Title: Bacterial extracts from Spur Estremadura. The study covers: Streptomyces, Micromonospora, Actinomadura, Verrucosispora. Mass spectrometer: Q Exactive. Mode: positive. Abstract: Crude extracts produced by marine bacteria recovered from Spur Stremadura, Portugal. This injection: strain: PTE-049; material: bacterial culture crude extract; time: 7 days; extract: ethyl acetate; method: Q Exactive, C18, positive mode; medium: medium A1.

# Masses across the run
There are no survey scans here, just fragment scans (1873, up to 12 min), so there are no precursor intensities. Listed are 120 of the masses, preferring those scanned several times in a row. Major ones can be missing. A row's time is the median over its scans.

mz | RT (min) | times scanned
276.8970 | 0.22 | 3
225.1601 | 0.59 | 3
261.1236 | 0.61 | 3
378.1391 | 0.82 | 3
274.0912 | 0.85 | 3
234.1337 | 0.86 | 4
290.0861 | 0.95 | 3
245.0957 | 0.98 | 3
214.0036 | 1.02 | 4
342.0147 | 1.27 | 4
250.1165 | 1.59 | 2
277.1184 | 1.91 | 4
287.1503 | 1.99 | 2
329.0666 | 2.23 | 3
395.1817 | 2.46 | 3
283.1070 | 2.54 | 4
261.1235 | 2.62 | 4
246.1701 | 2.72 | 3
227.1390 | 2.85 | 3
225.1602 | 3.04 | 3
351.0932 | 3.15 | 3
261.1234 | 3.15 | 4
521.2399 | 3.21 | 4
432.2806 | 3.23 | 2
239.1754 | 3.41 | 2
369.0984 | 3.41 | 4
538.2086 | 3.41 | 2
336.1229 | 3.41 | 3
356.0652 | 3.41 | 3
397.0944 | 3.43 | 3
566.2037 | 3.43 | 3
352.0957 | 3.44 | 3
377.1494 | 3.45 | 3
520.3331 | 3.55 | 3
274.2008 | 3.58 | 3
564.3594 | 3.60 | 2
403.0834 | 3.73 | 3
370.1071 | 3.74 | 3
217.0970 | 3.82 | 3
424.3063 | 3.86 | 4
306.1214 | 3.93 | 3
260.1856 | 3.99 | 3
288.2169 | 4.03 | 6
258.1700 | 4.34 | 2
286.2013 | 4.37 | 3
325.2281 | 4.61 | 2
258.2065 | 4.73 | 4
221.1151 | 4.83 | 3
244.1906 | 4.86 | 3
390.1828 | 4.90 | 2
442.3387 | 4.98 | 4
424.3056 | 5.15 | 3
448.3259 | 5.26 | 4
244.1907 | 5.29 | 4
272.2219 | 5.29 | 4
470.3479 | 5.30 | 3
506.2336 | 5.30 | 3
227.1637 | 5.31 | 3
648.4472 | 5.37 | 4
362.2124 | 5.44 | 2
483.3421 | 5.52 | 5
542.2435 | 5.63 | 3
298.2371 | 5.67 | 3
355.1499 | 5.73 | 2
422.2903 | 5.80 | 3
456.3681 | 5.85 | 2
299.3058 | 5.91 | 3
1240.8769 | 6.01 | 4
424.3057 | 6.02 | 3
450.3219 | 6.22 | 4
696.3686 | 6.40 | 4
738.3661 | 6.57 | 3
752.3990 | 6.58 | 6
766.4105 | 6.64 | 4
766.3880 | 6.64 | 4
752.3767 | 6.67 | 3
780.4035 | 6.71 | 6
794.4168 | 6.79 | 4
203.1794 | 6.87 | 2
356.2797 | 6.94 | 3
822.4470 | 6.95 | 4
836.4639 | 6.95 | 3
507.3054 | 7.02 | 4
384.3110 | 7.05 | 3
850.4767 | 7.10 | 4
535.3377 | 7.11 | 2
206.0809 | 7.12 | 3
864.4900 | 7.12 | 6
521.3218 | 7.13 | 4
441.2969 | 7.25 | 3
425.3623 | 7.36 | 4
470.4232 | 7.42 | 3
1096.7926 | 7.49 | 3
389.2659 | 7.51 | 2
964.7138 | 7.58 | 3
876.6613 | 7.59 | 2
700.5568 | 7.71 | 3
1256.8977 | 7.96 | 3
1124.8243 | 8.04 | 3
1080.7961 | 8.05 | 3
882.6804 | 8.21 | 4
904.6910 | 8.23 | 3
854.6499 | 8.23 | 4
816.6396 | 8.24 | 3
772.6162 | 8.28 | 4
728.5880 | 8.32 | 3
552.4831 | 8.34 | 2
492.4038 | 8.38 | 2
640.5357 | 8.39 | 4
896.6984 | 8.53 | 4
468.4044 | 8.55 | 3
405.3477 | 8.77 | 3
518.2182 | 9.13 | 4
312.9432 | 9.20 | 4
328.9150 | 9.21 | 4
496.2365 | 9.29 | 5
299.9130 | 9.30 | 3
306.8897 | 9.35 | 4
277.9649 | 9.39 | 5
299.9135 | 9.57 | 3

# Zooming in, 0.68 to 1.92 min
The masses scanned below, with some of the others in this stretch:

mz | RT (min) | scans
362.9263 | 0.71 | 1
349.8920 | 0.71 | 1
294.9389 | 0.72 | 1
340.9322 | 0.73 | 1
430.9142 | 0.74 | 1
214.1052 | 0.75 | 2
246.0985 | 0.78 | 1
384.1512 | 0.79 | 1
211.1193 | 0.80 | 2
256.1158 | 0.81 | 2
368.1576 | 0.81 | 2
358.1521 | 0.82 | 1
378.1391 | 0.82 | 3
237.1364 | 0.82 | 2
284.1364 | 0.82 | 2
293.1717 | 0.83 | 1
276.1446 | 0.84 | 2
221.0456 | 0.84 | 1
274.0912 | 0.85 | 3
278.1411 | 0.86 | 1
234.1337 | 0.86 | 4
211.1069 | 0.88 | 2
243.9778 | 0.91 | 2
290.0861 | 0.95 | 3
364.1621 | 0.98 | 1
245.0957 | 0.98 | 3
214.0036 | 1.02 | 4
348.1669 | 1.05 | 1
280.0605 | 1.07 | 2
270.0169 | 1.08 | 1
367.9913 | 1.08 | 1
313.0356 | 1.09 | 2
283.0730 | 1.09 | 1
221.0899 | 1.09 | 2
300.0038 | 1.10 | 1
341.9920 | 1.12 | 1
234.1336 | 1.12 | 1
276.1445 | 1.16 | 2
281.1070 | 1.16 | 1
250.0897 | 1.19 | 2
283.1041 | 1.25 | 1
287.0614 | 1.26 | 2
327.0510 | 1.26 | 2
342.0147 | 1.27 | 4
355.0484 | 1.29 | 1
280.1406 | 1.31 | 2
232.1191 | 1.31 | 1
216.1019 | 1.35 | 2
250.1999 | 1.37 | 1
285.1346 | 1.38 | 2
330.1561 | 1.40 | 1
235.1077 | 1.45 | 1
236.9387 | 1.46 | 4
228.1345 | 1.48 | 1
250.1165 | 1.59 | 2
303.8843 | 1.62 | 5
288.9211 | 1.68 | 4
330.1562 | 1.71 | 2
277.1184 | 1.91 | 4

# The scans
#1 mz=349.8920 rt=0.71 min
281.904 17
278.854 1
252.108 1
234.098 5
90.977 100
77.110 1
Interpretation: Likely inorganic or metal-containing ion. (p = 0.65)

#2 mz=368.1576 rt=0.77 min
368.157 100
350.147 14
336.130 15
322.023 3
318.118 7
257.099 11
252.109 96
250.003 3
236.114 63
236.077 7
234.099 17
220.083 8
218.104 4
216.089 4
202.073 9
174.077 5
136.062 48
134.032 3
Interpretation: Losses from the precursor: H2O to 350.147. By mass alone: 174.077 C8H8N5+, 136.062 C5H6N5+. Commonly read as 136.062 (protonated adenine), though other structures fit.

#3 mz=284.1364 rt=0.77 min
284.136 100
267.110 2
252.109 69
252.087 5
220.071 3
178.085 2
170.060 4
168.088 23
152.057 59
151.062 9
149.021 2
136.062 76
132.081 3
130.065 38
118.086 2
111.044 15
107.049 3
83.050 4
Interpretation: Composition C14H19N3NaO2+; not identified further. (p = 0.91). Class: Indoles and derivatives. Another ion of the same compound would help confirm this.
Peak assignments:
83.050: C5H7O+
111.044: C6H7O2+
130.065: C9H8N+
132.081: C9H10N+
170.060: C11H8NO+
284.136: C14H19N3NaO2+ (precursor)

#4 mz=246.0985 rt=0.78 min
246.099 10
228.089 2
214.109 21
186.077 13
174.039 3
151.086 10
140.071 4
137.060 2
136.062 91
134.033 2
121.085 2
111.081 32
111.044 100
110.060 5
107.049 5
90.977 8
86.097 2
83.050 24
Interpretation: Composition C11H12N5O2+; not identified further. (p = 1.00).
Peak assignments:
83.050: C5H7O+
107.049: C7H7O+
110.060: C6H8NO+
111.044: C6H7O2+
136.062: C5H6N5+
140.071: C7H10NO2+
151.086: C8H11N2O+ (loss of C3HN3O)
186.077: C9H8N5+ (loss of C2H4O2)
246.099: C11H12N5O2+ (precursor)

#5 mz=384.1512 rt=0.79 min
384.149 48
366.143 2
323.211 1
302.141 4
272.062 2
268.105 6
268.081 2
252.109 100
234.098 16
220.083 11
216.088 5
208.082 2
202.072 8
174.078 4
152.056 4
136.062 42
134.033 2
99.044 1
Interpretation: Ion C15H22N5O7+, likely [M+H]+ of C15H21N5O7; structure open. (p = 0.81). Class: Purine nucleosides.
Peak assignments:
136.062: C5H6N5+
152.056: C5H6N5O+
202.072: C9H8N5O+
216.088: C10H10N5O+
252.109: C10H14N5O3+
268.105: C10H14N5O4+
384.149: C15H22N5O7+ (precursor)
Ranked candidates for C15H21N5O7 [M+H]+:
COC(=O)CC(O)CNc1ncnc2c1ncn2C1OC(CO)C(O)C1O (in silico) (15%)
none of these (85%)

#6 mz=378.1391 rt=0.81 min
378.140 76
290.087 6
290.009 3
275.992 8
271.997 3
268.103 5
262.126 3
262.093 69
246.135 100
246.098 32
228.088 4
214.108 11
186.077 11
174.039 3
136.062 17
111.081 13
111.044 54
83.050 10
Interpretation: Losses from the precursor: C5H8O4 to 246.098. By mass alone: 136.062 C5H6N5+, 111.081 C7H11O+, 111.044 C6H7O2+, 83.050 C5H7O+. Commonly read as 136.062 (protonated adenine), though other structures fit.

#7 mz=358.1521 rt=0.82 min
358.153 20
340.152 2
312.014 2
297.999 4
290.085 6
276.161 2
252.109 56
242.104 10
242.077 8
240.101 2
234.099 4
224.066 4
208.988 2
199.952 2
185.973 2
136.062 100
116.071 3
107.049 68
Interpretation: [M+H]+ of C17H19N5O4; a weak lead is OCC1OC(n2cnc3c(NCc4ccc(O)cc4)ncnc32)CC1O or something close to it. (p = 0.52). Class: Purine nucleosides.
Peak assignments:
107.049: C7H7O+
136.062: C5H6N5+
224.066: C9H10N3O4+
234.099: C10H12N5O2+
242.104: C12H12N5O+
252.109: C10H14N5O3+
358.153: C17H20N5O4+ (precursor)
Ranked candidates for C17H19N5O4 [M+H]+:
OCC1OC(n2cnc3c(NCc4ccc(O)cc4)ncnc32)CC1O (41%)
none of these (59%)

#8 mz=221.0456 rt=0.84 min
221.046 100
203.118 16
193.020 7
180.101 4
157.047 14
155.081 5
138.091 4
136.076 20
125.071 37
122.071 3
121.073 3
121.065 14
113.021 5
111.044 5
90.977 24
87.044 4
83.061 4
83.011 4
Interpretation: By mass alone: 111.044 C6H7O2+, 83.061 C4H7N2+.

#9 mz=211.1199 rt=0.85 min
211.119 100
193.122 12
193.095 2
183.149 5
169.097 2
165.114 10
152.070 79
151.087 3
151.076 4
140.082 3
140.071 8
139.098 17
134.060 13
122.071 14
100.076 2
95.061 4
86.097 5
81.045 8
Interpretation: Ion C9H15N4O2+, likely [M+H]+ of C9H14N4O2; structure open. (p = 0.95).
Peak assignments:
81.045: C4H5N2+
86.097: C5H12N+
95.061: C5H7N2+
122.071: C6H8N3+ (loss of C3H7NO2)
134.060: C8H8NO+ (loss of CH7N3O)
139.098: C6H11N4+ (loss of C3H4O2)
140.071: C7H10NO2+ (loss of C2H5N3)
152.070: C8H10NO2+ (loss of CH5N3)
165.114: C8H13N4+ (loss of CH2O2)
211.119: C9H15N4O2+ (precursor)
Ranked candidates for C9H14N4O2 [M+H]+:
Cc1ncc(CNC(=O)C(C)O)c(N)n1 (in silico) (19%)
none of these (81%)

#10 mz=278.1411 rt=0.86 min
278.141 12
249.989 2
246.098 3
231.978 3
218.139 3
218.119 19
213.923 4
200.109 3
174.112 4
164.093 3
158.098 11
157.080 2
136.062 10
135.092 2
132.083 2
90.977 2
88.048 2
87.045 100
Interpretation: Tentative composition C12H22NO6+. (p = 0.81) Class: Carboxylic acids and derivatives. The selected precursor is its M+2 isotope peak.

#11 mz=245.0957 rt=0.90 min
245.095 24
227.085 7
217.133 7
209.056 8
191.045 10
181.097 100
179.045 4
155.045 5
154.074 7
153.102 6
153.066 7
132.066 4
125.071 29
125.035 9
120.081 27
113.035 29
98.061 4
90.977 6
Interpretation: Composition C10H17N2O3S+; not identified further. (p = 0.99). Class: Carboxylic acids and derivatives.
Peak assignments:
98.061: C5H8NO+
113.035: C4H5N2O2+
120.081: C8H10N+
125.035: C5H5N2O2+
125.071: C6H9N2O+
132.066: C5H10NO3+
153.066: C7H9N2O2+ (loss of C3H8OS)
153.102: C8H13N2O+ (loss of C2H4O2S)
155.045: C6H7N2O3+ (loss of C4H10S)
181.097: C9H13N2O2+ (loss of CH4OS)
227.085: C10H15N2O2S+ (loss of H2O)
245.095: C10H17N2O3S+ (precursor)

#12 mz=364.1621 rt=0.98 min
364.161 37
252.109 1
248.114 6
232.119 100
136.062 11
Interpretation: Ion C16H22N5O5+, likely [M+H]+ of C16H21N5O5; structure open. (p = 0.76).
Peak assignments:
136.062: C5H6N5+
232.119: C11H14N5O+
248.114: C11H14N5O2+
364.161: C16H22N5O5+ (precursor)
Ranked candidates for C16H21N5O5 [M+H]+:
CC1=CCC(C)(Nc2ncnc3c2ncn3C2OC(CO)C(O)C2O)O1 (19%)
OCC1OC(n2cnc3c(NC4CCC5OC5C4)ncnc32)C(O)C1O (6%)
OCC1OC(n2cnc3c(NC4CC5CCC4O5)ncnc32)C(O)C1O (4%)
none of these (71%)

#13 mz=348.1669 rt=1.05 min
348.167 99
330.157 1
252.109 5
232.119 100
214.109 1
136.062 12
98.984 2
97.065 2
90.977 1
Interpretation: Ion C16H22N5O4+, likely [M+H]+ of C16H21N5O4; structure open. (p = 0.88). Class: Purine nucleosides.
Peak assignments:
136.062: C5H6N5+
232.119: C11H14N5O+
252.109: C10H14N5O3+ (loss of C6H8O)
348.167: C16H22N5O4+ (precursor)

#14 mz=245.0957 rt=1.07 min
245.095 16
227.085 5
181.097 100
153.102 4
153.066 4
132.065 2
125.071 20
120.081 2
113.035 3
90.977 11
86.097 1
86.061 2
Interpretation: Ion C10H17N2O3S+, likely [M+H]+ of C10H16N2O3S; structure open. (p = 0.99). Class: Carboxylic acids and derivatives.
Peak assignments:
125.071: C6H9N2O+
153.102: C8H13N2O+ (loss of C2H4O2S)
181.097: C9H13N2O2+ (loss of CH4OS)
227.085: C10H15N2O2S+ (loss of H2O)
245.095: C10H17N2O3S+ (precursor)
Ranked candidates for C10H16N2O3S [M+H]+:
Cyclo(L-Pro-OMet), C[S+]([O-])CCC1NC(=O)C2CCCN2C1=O (24%)
none of these (76%)

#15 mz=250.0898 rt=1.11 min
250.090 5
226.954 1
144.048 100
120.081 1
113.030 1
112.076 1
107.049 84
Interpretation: Formula only (level 4): C13H15NO2S, [M+H]+.
Peak assignments:
107.049: C7H7O+
144.048: C6H10NOS+
250.090: C13H16NO2S+ (precursor)

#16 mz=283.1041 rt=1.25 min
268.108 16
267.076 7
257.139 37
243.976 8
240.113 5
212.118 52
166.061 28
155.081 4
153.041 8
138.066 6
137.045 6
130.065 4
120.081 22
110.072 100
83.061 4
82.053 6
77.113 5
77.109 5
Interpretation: By mass alone: 138.066 C6H8N3O+, 120.081 C8H10N+. Commonly read as 120.081 (phenylalanine immonium), though other structures fit.

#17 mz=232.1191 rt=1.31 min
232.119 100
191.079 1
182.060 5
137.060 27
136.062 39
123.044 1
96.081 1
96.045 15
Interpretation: By mass alone: 136.062 C5H6N5+, 96.045 C5H6NO+. Commonly read as 136.062 (protonated adenine), though other structures fit.

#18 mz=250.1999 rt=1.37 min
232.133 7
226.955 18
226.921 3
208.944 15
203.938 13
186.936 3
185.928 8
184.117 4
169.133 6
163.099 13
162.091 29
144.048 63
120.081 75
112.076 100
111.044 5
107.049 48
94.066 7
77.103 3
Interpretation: No confident match or formula.

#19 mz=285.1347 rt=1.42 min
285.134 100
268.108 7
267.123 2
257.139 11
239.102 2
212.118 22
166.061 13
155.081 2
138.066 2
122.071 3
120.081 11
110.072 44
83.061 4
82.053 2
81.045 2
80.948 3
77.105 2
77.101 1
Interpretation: Likely CYCLO(-HIS-PHE), O=C1NC(Cc2cnc[nH]2)C(=O)NC1Cc1ccccc1 or a close isomer (C15H16N4O2, [M+H]+). (p = 0.70). Class: Carboxylic acids and derivatives.
Peak assignments:
83.061: C4H7N2+
110.072: C5H8N3+
120.081: C8H10N+
122.071: C6H8N3+
138.066: C6H8N3O+
166.061: C7H8N3O2+
212.118: C13H14N3+ (loss of C2H3NO2)
257.139: C14H17N4O+ (loss of CO)
267.123: C15H15N4O+ (loss of H2O)
268.108: C15H14N3O2+ (loss of NH3)
285.134: C15H17N4O2+ (precursor)

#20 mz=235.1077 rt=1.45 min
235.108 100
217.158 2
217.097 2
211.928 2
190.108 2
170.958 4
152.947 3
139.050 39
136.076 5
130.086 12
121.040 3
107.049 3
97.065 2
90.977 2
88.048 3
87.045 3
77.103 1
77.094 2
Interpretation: Ion C12H15N2O3+, likely [M+H]+ of C12H14N2O3; structure open. (p = 0.95).
Peak assignments:
87.045: C4H7O2+
97.065: C6H9O+
107.049: C7H7O+
121.040: C6H5N2O+
130.086: C6H12NO2+
136.076: C8H10NO+ (loss of C4H5NO2)
139.050: C6H7N2O2+ (loss of C6H8O)
217.097: C12H13N2O2+ (loss of H2O)
235.108: C12H15N2O3+ (precursor)

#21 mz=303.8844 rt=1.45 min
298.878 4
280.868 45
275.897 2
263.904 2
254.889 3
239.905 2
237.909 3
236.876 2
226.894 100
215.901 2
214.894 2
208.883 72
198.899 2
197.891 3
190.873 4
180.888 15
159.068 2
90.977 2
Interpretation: Likely inorganic or metal-containing ion. (p = 0.80)

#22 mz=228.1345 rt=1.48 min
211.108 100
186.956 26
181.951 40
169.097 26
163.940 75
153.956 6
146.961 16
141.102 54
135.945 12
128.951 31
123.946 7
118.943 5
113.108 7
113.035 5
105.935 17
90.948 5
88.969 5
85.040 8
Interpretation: Ion C10H18N3O3+, likely [M+H]+ of C10H17N3O3; structure open. Much of the strong signal is not assigned to this ion.

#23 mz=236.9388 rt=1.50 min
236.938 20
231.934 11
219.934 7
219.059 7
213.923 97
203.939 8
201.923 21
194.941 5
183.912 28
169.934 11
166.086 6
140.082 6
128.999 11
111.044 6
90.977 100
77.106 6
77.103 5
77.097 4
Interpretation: Likely inorganic or metal-containing ion. (p = 0.80)

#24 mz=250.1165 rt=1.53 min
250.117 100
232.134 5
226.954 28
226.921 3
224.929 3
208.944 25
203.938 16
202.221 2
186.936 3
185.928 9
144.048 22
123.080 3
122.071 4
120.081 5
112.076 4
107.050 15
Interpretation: Composition C10H17N3NaO3+; not identified further. Another ion of the same compound would help confirm this.

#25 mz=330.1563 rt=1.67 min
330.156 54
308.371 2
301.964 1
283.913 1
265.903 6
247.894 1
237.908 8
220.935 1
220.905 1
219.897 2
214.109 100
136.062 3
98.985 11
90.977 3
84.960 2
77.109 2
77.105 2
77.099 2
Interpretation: Tentative composition C16H20N5O3+. (p = 0.54).
Peak assignments:
214.109: C11H12N5+
330.156: C16H20N5O3+ (precursor)

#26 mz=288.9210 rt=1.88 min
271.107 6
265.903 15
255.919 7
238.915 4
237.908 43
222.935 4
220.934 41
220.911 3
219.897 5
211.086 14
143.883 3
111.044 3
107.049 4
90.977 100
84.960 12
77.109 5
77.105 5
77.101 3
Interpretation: Likely inorganic or metal-containing ion. (p = 0.80)

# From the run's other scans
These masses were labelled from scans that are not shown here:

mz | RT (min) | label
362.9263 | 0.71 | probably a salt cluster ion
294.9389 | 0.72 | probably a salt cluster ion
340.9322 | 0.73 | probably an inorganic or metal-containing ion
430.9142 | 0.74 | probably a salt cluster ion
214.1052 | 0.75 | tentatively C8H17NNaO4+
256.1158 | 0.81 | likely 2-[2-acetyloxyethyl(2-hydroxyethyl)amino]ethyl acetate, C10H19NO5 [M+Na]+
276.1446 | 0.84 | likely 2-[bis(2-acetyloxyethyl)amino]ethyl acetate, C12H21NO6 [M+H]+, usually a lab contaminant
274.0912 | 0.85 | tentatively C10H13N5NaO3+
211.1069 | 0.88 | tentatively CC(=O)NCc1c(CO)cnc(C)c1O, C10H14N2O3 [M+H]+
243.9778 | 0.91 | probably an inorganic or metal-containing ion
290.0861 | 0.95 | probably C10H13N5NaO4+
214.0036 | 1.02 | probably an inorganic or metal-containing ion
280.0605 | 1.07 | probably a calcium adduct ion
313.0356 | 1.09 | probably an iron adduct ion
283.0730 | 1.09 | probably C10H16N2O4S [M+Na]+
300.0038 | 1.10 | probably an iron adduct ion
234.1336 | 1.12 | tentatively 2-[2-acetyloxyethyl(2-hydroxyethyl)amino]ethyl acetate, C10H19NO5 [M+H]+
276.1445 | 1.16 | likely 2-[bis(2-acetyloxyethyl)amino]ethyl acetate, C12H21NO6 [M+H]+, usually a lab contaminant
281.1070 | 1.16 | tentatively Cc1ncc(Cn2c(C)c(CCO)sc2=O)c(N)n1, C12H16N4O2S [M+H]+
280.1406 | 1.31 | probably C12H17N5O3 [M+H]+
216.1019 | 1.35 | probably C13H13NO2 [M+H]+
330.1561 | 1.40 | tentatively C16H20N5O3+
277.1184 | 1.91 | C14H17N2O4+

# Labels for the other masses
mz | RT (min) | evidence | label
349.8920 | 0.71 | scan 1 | probably an inorganic or metal-containing ion
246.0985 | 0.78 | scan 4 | C11H12N5O2+
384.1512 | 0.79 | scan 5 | probably C15H21N5O7 [M+H]+
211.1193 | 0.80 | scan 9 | probably C9H14N4O2 [M+H]+
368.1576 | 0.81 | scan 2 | unassigned
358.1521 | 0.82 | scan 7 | tentatively OCC1OC(n2cnc3c(NCc4ccc(O)cc4)ncnc32)CC1O or an isomer, C17H19N5O4 [M+H]+
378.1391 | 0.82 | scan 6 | unassigned
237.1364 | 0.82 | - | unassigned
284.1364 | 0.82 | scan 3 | probably C14H19N3NaO2+
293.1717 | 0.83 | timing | probably [M+NH4]+ of the molecule that gives 276.1446 (likely 2-[bis(2-acetyloxyethyl)amino]ethyl acetate), usually a lab contaminant
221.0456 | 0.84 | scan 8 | unassigned
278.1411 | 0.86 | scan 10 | perhaps an isotope peak of C12H22NO6+
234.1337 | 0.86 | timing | probably [M+H]+ of the molecule that gives 256.1158 (C10H19NO5)
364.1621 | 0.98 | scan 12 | probably C16H21N5O5 [M+H]+
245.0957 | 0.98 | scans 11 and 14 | probably C10H16N2O3S [M+H]+
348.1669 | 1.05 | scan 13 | probably C16H21N5O4 [M+H]+
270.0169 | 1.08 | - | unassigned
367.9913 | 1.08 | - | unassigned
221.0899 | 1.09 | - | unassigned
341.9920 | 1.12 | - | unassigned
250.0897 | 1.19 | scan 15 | probably C13H15NO2S [M+H]+
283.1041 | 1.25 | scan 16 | unassigned
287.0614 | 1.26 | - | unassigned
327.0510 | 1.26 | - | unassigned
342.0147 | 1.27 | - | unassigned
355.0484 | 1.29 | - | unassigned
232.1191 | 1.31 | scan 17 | unassigned
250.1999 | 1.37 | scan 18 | unassigned
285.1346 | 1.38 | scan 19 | likely CYCLO(-HIS-PHE) or an isomer, C15H16N4O2 [M+H]+
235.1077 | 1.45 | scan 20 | probably C12H14N2O3 [M+H]+
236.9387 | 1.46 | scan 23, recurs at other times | probably an inorganic or metal-containing ion (perhaps background, or a peak's tail)
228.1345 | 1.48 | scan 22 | probably C10H17N3O3 [M+H]+ (the spectrum may be mixed)
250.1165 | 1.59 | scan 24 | probably C10H17N3NaO3+
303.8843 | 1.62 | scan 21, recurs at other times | probably an inorganic or metal-containing ion (perhaps background, or a peak's tail)
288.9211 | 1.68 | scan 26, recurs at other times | probably an inorganic or metal-containing ion (perhaps background, or a peak's tail)
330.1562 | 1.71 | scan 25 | tentatively C16H20N5O3+

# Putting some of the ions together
- At 0.81 min, 2 masses probably come from one molecule, likely 2-[2-acetyloxyethyl(2-hydroxyethyl)amino]ethyl acetate (C10H19NO5): 256.1158 [M+Na]+ and 234.1337 [M+H]+.
- At 0.84 min, 2 masses probably come from one molecule, likely 2-[bis(2-acetyloxyethyl)amino]ethyl acetate (C12H21NO6), usually a lab contaminant: 276.1446 [M+H]+ and 293.1717 [M+NH4]+.